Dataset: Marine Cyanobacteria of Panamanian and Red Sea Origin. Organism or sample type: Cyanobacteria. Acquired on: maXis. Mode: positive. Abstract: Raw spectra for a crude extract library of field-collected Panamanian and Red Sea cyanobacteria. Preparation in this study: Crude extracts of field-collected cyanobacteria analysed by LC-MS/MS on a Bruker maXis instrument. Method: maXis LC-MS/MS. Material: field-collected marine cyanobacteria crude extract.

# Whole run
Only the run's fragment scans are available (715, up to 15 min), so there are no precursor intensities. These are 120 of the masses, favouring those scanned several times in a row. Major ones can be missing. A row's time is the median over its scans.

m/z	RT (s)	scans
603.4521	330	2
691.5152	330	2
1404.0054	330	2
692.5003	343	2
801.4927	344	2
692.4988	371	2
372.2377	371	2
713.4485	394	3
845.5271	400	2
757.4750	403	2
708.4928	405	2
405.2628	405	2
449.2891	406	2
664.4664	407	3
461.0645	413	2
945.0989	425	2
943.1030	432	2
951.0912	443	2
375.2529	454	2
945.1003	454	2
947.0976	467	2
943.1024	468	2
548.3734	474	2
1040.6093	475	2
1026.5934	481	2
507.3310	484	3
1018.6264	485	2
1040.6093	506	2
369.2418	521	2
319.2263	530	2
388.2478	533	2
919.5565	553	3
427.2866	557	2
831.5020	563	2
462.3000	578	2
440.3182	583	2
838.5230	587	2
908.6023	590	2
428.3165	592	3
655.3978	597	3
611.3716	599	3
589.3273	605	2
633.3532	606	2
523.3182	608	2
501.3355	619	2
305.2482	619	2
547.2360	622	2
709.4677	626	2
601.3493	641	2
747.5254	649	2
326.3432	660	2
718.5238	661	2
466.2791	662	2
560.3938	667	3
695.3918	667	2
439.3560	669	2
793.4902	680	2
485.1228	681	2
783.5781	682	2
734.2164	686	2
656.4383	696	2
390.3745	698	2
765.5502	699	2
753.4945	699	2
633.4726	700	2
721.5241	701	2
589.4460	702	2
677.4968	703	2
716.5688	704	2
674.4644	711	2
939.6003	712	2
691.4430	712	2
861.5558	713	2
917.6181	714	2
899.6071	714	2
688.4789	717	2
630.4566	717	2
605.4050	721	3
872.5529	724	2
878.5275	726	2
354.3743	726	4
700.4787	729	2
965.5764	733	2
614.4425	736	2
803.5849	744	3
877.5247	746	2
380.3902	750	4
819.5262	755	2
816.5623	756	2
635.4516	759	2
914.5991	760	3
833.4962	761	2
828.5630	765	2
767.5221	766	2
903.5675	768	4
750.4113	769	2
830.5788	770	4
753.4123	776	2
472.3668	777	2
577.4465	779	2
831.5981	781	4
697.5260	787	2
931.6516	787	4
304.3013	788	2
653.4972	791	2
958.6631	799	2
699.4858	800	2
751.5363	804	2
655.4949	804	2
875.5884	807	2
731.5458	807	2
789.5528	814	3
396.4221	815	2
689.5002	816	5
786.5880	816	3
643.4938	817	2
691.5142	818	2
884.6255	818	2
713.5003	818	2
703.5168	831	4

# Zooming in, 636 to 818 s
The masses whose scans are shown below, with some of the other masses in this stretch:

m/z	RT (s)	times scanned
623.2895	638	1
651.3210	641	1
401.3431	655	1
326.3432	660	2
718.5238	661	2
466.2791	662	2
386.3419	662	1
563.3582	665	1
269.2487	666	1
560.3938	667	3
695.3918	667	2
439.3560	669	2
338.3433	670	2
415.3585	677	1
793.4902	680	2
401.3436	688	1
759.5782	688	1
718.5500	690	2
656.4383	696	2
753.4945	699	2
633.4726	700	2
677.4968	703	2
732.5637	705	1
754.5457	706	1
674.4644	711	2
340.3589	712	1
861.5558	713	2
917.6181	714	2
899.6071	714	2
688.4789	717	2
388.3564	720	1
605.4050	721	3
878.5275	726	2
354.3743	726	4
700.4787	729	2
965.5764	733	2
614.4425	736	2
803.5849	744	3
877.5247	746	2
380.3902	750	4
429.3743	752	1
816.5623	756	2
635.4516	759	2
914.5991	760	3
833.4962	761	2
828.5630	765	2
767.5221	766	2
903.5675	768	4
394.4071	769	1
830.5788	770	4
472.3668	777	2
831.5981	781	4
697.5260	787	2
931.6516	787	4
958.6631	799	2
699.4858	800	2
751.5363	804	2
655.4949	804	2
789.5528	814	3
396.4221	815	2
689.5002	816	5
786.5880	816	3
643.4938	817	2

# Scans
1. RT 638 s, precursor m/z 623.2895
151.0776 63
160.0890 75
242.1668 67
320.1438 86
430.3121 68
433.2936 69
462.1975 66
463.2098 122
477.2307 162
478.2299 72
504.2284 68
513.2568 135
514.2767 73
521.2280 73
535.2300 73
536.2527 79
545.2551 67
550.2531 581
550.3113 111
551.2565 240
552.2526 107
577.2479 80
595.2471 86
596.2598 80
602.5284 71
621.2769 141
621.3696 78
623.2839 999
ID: Likely formula C36H38N4O6 ([M+H]+, ion C36H39N4O6+). (p = 0.84). Likely class: Tetrapyrroles and derivatives. This scan alone may not settle the call.
Peak formulas, by exact mass:
m/z 577.2479 C34H33N4O5+ (C2H6O lost)
m/z 552.2526 C33H34N3O5+ (C3H5NO lost)
m/z 550.2531 C35H36NO5+ (CH3N3O lost)
m/z 545.2551 C34H33N4O3+ (C2H6O3 lost)
m/z 536.2527 C33H34N3O4+ (C3H5NO2 lost)
m/z 535.2300 C32H31N4O4+ (C4H8O2 lost)
m/z 513.2568 C35H33N2O2+
m/z 504.2284 C32H30N3O3+
m/z 320.1438 C24H18N+
m/z 242.1668 C15H20N3+

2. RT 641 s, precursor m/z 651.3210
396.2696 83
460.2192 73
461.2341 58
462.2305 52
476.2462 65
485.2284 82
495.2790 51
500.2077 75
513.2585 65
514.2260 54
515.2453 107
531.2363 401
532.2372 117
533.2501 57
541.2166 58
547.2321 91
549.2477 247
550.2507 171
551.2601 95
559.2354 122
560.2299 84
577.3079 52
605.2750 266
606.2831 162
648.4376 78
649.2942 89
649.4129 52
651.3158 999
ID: Likely formula C38H42N4O6 ([M+H]+, ion C38H43N4O6+). This scan alone may not settle the call. (p = 0.83).
Peak formulas, by exact mass:
m/z 651.3158 precursor
m/z 605.2750 C36H37N4O5+ (C2H6O lost)
m/z 550.2507 C37H32N3O2+
m/z 549.2477 C33H33N4O4+
m/z 547.2321 C33H31N4O4+
m/z 541.2166 C35H29N2O4+
m/z 533.2501 C33H33N4O3+
m/z 531.2363 C33H31N4O3+
m/z 514.2260 C31H32NO6+
m/z 500.2077 C30H30NO6+
m/z 476.2462 C29H34NO5+
m/z 462.2305 C28H32NO5+
m/z 396.2696 C29H34N+

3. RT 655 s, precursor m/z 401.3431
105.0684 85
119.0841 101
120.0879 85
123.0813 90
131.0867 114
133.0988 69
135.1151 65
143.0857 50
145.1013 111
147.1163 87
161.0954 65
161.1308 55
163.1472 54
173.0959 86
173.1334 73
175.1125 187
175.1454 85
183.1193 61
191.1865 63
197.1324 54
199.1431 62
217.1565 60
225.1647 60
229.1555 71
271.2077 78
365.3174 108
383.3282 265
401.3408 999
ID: Likely formula C27H44O2 ([M+H]+, ion C27H45O2+). (p = 0.85). Likely class: Steroids and steroid derivatives.
Peak formulas, by exact mass:
m/z 401.3408 precursor
m/z 383.3282 C27H43O+ (H2O lost)
m/z 365.3174 C27H41+ (2 H2O lost)
m/z 271.2077 C19H27O+
m/z 217.1565 C15H21O+
m/z 197.1324 C15H17+
m/z 175.1125 C12H15O+
m/z 173.1334 C13H17+
m/z 173.0959 C12H13O+
m/z 163.1472 C12H19+
m/z 161.1308 C12H17+
m/z 161.0954 C11H13O+
m/z 147.1163 C11H15+
m/z 145.1013 C11H13+
m/z 143.0857 C11H11+
m/z 135.1151 C10H15+
m/z 131.0867 C10H11+
m/z 123.0813 C8H11O+
m/z 119.0841 C9H11+
m/z 105.0684 C8H9+

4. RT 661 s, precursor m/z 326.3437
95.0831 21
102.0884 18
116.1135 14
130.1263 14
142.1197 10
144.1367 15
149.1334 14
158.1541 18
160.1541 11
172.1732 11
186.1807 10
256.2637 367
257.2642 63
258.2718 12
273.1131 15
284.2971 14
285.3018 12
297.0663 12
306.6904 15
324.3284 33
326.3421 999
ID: Likely formula C21H43NO ([M+H]+, ion C21H44NO+). (p = 0.95). Likely class: Fatty Acyls.
Possible structures for C21H43NO [M+H]+ (probability):
amylamine-C16:0, CCCCCCCCCCCCCCCC(=O)NCCCCC 16%
N-(3-methylbutyl)hexadecanamide, CCCCCCCCCCCCCCCC(=O)NCCC(C)C 10%
CCCCCCCCCCCCCCCC(=O)NCC(C)CC (in silico) 6%
something else 68%
Peak formulas, by exact mass:
m/z 326.3421 precursor
m/z 256.2637 C16H34NO+ (C5H10 lost)
m/z 158.1541 C9H20NO+

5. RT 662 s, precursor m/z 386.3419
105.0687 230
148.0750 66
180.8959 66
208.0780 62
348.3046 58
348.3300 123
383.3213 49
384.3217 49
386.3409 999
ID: Tentative composition C26H44NO+. This scan alone may not settle the call. (p = 0.78).
Peak formulas, by exact mass:
m/z 386.3409 precursor
m/z 348.3300 C23H42NO+ (C3H2 lost)
m/z 148.0750 C9H10NO+
m/z 105.0687 C8H9+

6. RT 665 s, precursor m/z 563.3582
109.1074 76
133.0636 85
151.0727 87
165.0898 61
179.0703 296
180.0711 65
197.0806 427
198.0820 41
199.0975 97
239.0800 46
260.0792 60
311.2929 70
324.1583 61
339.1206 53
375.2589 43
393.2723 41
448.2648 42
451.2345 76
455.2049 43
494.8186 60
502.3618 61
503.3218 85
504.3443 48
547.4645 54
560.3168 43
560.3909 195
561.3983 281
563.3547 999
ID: Tentative composition C30H52NaO8+. This scan alone may not settle the call. (p = 0.65).
Peak formulas, by exact mass:
m/z 563.3547 precursor
m/z 451.2345 C22H36NaO8+
m/z 311.2929 C20H39O2+
m/z 199.0975 C10H15O4+
m/z 179.0703 C10H11O3+
m/z 151.0727 C7H12NaO2+

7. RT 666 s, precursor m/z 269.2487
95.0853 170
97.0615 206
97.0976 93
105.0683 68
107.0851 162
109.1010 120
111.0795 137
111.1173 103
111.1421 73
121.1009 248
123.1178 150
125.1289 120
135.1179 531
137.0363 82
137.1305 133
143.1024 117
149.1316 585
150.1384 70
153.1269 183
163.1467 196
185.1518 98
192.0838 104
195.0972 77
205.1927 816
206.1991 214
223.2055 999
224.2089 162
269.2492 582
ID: Tentative composition C17H33O2+. (p = 0.65).
Peak formulas, by exact mass:
m/z 269.2492 precursor
m/z 223.2055 C15H27O+ (C2H6O lost)
m/z 205.1927 C15H25+
m/z 185.1518 C11H21O2+ (C6H12 lost)
m/z 153.1269 C10H17O+
m/z 135.1179 C10H15+
m/z 123.1178 C9H15+
m/z 121.1009 C9H13+
m/z 111.1173 C8H15+
m/z 111.0795 C7H11O+
m/z 109.1010 C8H13+
m/z 107.0851 C8H11+
m/z 105.0683 C8H9+
m/z 95.0853 C7H11+

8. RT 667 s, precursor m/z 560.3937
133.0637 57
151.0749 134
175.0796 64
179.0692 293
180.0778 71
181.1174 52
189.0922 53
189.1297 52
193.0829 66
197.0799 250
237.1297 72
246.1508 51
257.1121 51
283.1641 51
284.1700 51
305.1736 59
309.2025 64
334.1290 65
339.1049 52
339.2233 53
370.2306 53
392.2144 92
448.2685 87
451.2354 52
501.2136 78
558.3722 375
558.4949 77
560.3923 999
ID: Tentative composition C31H55NNaO6+. This scan alone may not settle the call. (p = 0.66).
Peak formulas, by exact mass:
m/z 560.3923 precursor
m/z 448.2685 C23H39NNaO6+
m/z 334.1290 C15H21NNaO6+
m/z 283.1641 C17H24NaO2+
m/z 257.1121 C14H18NaO3+
m/z 246.1508 C15H20NO2+
m/z 237.1297 C17H17O+
m/z 193.0829 C9H14NaO3+
m/z 189.1297 C13H17O+
m/z 189.0922 C12H13O2+

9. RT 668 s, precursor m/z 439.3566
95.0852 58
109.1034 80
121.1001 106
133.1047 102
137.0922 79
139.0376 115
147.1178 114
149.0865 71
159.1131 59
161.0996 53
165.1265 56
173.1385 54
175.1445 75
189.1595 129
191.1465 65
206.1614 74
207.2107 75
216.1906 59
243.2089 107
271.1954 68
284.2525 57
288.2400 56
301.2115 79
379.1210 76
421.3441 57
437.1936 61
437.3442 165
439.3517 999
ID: Tentative composition C30H47O2+.

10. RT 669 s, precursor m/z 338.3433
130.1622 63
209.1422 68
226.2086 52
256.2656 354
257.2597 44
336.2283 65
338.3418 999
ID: [M+H]+ of C22H43NO; a weak lead is N-cyclohexylhexadecanamide, CCCCCCCCCCCCCCCC(=O)NC1CCCCC1 or something close to it. This scan alone may not settle the call. (p = 0.65).
Peak formulas, by exact mass:
m/z 338.3418 precursor
m/z 256.2656 C16H34NO+ (C6H10 lost)

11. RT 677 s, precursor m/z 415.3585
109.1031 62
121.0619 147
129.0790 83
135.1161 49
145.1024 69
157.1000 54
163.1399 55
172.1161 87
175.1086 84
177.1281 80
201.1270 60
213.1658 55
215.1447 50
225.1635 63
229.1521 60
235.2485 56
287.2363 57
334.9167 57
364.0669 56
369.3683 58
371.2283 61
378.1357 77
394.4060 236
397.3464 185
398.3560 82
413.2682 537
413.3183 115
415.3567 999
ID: Tentative composition C28H47O2+. This scan alone may not settle the call.

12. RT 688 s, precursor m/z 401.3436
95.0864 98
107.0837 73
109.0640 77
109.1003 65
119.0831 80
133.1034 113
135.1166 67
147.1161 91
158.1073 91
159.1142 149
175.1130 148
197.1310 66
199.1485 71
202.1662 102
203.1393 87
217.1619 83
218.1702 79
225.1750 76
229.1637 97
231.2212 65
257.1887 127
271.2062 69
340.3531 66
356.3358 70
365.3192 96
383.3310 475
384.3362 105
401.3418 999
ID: Composition C27H45O2+; not identified further. (p = 0.96).
Possible structures for C27H44O2 [M+H]+ (probability):
alfacalcidol, C=C1C(=CC=C2CCCC3(C)C2CCC3C(C)CCCC(C)C)CC(O)CC1O 10%
7-Oxocholesterol, CC(C)CCCC(C)C1CCC2C3C(=O)C=C4CC(O)CCC4(C)C3CCC12C 4%
something else 86%
Peak formulas, by exact mass:
m/z 401.3418 precursor
m/z 383.3310 C27H43O+ (H2O lost)
m/z 365.3192 C27H41+ (2 H2O lost)
m/z 271.2062 C19H27O+
m/z 257.1887 C18H25O+
m/z 199.1485 C15H19+
m/z 197.1310 C15H17+
m/z 175.1130 C12H15O+
m/z 147.1161 C11H15+
m/z 135.1166 C10H15+
m/z 109.1003 C8H13+
m/z 109.0640 C7H9O+
m/z 107.0837 C8H11+
m/z 95.0864 C7H11+

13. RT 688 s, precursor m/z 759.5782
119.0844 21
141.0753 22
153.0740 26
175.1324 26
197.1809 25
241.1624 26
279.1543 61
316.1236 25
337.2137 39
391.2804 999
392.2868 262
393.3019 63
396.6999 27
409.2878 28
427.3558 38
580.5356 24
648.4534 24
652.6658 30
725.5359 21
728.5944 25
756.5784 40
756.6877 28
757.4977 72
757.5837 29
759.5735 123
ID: Tentative composition C44H80NaO8+. This scan alone may not settle the call. (p = 0.76).
Peak formulas, by exact mass:
m/z 759.5735 precursor
m/z 279.1543 C14H24NaO4+

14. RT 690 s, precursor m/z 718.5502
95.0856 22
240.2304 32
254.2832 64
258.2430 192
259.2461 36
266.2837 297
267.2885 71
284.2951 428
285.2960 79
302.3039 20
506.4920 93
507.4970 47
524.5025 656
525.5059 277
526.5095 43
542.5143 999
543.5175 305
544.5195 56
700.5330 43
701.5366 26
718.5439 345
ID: [M+H]+ of C39H75NO10; probably CCCCCCCCCCCCCCCC(O)C(COC1OC(C(=O)O)C(O)C(O)C1O)NC(=O)C(O)CCCCCCCCCCCCC or a near isomer. (p = 0.74). Likely class: Sphingolipids.
Peak formulas, by exact mass:
m/z 718.5439 precursor
m/z 700.5330 C39H74NO9+ (H2O lost)
m/z 542.5143 C33H68NO4+
m/z 524.5025 C33H66NO3+
m/z 507.4970 C37H63+
m/z 506.4920 C33H64NO2+
m/z 284.2951 C18H38NO+
m/z 266.2837 C18H36N+
m/z 258.2430 C15H32NO2+
m/z 254.2832 C17H36N+

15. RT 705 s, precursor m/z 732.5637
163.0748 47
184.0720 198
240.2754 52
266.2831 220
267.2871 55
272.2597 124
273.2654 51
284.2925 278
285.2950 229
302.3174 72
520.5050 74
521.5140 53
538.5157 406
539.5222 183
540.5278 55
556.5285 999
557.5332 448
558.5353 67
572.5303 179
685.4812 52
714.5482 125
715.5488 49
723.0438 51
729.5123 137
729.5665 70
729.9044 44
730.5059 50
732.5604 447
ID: Likely formula C40H77NO10 ([M+H]+, ion C40H78NO10+). (p = 0.95). Likely class: Sphingolipids.
Possible structures for C40H77NO10 [M+H]+ (probability):
CCCCCCCCCCCCCCCC(O)C(COC1OC(C(=O)O)C(O)C(O)C1O)NC(=O)C(O)CCCCCCCCCCCCCC (in silico) 22%
something else 78%
Peak formulas, by exact mass:
m/z 732.5604 precursor
m/z 714.5482 C40H76NO9+ (H2O lost)
m/z 572.5303 C34H70NO5+
m/z 556.5285 C34H70NO4+
m/z 539.5222 C38H67O+
m/z 538.5157 C34H68NO3+
m/z 521.5140 C38H65+
m/z 520.5050 C34H66NO2+
m/z 284.2925 C18H38NO+
m/z 272.2597 C16H34NO2+
m/z 266.2831 C18H36N+
m/z 163.0748 C10H11O2+

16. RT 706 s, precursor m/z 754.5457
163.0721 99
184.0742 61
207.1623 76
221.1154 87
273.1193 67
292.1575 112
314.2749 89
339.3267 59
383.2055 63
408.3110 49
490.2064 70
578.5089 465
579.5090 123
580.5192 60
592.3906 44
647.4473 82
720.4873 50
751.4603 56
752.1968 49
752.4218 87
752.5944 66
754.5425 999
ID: Comes out with scan 15, and the two masses fit one molecule, C40H77NO10, as [M+H]+ there and [M+Na]+ here. That would make the ion C40H77NNaO10+.
Peak formulas, by exact mass:
m/z 754.5425 precursor
m/z 578.5089 C34H69NNaO4+
m/z 339.3267 C22H43O2+
m/z 292.1575 C16H22NO4+
m/z 273.1193 C9H21O9+
m/z 163.0721 C8H12NaO2+

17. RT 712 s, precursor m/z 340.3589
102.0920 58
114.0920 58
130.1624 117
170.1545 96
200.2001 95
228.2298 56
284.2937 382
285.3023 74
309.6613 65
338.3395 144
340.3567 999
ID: Likely formula C22H45NO ([M+H]+, ion C22H46NO+). (p = 0.95). Likely class: Fatty Acyls.
Peak formulas, by exact mass:
m/z 340.3567 precursor
m/z 284.2937 C18H38NO+ (C4H8 lost)
m/z 228.2298 C14H30NO+
m/z 200.2001 C12H26NO+
m/z 170.1545 C10H20NO+
m/z 114.0920 C6H12NO+
m/z 102.0920 C5H12NO+

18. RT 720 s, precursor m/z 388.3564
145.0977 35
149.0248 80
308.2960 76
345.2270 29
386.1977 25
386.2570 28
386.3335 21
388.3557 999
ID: Composition C24H47NNaO+; not identified further. Another ion of the same compound would help confirm this.

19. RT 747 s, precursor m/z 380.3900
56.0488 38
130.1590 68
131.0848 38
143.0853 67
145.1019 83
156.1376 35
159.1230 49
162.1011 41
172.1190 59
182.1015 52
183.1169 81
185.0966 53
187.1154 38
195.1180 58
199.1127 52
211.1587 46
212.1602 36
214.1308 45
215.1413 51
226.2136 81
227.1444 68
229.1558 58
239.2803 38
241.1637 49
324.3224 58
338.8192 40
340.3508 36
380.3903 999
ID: Tentative composition C25H50NO+. This scan alone may not settle the call.

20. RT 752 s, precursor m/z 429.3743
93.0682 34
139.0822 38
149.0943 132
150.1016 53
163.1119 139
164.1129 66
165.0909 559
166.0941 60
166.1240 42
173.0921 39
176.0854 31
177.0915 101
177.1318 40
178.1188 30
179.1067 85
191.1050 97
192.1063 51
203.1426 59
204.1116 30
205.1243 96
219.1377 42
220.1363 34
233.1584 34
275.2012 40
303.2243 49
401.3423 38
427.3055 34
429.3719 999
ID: Composition C29H49O2+; not identified further. (p = 0.92).
Peak formulas, by exact mass:
m/z 429.3719 precursor
m/z 401.3423 C27H45O2+ (C2H4 lost)
m/z 275.2012 C18H27O2+
m/z 219.1377 C14H19O2+
m/z 205.1243 C13H17O2+
m/z 203.1426 C14H19O+
m/z 191.1050 C12H15O2+
m/z 179.1067 C11H15O2+
m/z 177.0915 C11H13O2+
m/z 165.0909 C10H13O2+
m/z 163.1119 C11H15O+
m/z 149.0943 C10H13O+
m/z 93.0682 C7H9+

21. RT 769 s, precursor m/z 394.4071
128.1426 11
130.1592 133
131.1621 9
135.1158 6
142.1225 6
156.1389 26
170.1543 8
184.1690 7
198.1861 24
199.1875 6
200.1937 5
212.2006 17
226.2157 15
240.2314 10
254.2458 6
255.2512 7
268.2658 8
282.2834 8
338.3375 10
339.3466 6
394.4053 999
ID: Likely formula C26H51NO ([M+H]+, ion C26H52NO+). (p = 0.98). Likely class: Fatty Acyls.
Possible structures for C26H51NO [M+H]+ (probability):
N-octyloctadec-9-enamide, CCCCCCCCC=CCCCCCCCC(=O)NCCCCCCCC 47%
N,N-dibutyloctadec-9-enamide, CCCCCCCCC=CCCCCCCCC(=O)N(CCCC)CCCC 14%
something else 39%
Peak formulas, by exact mass:
m/z 394.4053 precursor
m/z 268.2658 C17H34NO+
m/z 254.2458 C16H32NO+
m/z 240.2314 C15H30NO+
m/z 226.2157 C14H28NO+
m/z 212.2006 C13H26NO+
m/z 198.1861 C12H24NO+
m/z 184.1690 C11H22NO+
m/z 170.1543 C10H20NO+
m/z 156.1389 C9H18NO+
m/z 142.1225 C8H16NO+
m/z 135.1158 C10H15+
m/z 130.1592 C8H20N+
m/z 128.1426 C8H18N+

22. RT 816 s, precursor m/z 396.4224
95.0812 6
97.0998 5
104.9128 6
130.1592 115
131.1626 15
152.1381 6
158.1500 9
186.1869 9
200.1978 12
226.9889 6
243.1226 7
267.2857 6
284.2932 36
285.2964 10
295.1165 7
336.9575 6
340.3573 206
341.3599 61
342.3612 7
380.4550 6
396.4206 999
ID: Likely formula C26H53NO ([M+H]+, ion C26H54NO+). This scan alone may not settle the call. (p = 0.83).
Possible structures for C26H53NO [M+H]+ (probability):
N,N-dibutyloctadecanamide, CCCCCCCCCCCCCCCCCC(=O)N(CCCC)CCCC 16%
N,N-bis(2-methylpropyl)octadecanamide, CCCCCCCCCCCCCCCCCC(=O)N(CC(C)C)CC(C)C 14%
something else 70%
Peak formulas, by exact mass:
m/z 396.4206 precursor
m/z 340.3573 C22H46NO+ (C4H8 lost)
m/z 284.2932 C18H38NO+
m/z 186.1869 C11H24NO+
m/z 130.1592 C8H20N+

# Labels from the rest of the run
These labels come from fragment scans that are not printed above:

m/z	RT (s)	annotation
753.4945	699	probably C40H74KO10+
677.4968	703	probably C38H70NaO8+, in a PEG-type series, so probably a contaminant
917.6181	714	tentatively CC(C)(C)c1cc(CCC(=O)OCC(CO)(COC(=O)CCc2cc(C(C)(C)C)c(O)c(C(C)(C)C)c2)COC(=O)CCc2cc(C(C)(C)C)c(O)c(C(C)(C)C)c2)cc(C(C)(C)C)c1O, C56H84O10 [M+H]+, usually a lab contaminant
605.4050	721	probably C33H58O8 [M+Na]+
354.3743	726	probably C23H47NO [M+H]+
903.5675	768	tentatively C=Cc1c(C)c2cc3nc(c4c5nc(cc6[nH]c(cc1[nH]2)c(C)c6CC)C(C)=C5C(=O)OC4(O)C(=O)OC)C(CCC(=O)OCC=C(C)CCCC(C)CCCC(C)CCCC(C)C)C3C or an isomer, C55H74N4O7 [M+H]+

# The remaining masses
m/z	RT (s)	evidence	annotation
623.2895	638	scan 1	probably C36H38N4O6 [M+H]+
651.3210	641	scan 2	probably C38H42N4O6 [M+H]+
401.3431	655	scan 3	probably C27H44O2 [M+H]+
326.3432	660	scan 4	probably C21H43NO [M+H]+
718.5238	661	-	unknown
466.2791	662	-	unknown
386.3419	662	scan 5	tentatively C26H44NO+
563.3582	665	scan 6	tentatively C30H52NaO8+
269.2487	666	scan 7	tentatively C17H33O2+
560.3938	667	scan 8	tentatively C31H55NNaO6+
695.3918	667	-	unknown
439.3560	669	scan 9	tentatively C30H47O2+
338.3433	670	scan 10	tentatively N-cyclohexylhexadecanamide or an isomer, C22H43NO [M+H]+, usually a lab contaminant
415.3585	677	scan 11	tentatively C28H47O2+
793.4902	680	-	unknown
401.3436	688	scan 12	C27H45O2+
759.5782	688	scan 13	tentatively C44H80NaO8+
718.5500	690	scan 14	likely CCCCCCCCCCCCCCCC(O)C(COC1OC(C(=O)O)C(O)C(O)C1O)NC(=O)C(O)CCCCCCCCCCCCC or an isomer, C39H75NO10 [M+H]+
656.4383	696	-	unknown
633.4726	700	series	likely a PEG-type polymer or detergent, in a series 44.026 Da apart in neutral mass
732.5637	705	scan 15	probably C40H77NO10 [M+H]+
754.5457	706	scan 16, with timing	probably [M+Na]+ of the molecule that gives 732.5637 (C40H77NO10)
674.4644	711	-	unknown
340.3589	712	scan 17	probably C22H45NO [M+H]+
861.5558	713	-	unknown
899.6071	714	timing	probably [M+H-H2O]+ of the molecule that gives 917.6181 (C56H84O10), usually a lab contaminant
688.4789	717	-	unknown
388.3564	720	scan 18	probably C24H47NNaO+
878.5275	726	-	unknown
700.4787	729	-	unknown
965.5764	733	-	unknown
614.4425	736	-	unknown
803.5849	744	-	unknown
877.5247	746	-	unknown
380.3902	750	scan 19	tentatively C25H50NO+
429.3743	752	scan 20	C29H49O2+
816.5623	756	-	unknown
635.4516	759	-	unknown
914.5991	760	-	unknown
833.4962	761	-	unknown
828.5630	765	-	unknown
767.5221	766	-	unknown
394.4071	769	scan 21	probably C26H51NO [M+H]+
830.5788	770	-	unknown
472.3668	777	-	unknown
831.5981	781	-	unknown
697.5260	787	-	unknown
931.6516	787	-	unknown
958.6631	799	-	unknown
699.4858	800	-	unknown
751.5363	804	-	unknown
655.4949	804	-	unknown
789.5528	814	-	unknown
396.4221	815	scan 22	probably C26H53NO [M+H]+
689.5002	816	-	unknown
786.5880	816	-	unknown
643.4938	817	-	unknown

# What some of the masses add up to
- At 705 s, 2 masses probably come from one molecule, C40H77NO10: 732.5637 [M+H]+ and 754.5457 [M+Na]+.
- At 714 s, 2 masses probably come from one molecule, tentatively CC(C)(C)c1cc(CCC(=O)OCC(CO)(COC(=O)CCc2cc(C(C)(C)C)c(O)c(C(C)(C)C)c2)COC(=O)CCc2cc(C(C)(C)C)c(O)c(C(C)(C)C)c2)cc(C(C)(C)C)c1O (C56H84O10), usually a lab contaminant: 917.6181 [M+H]+ and 899.6071 [M+H-H2O]+.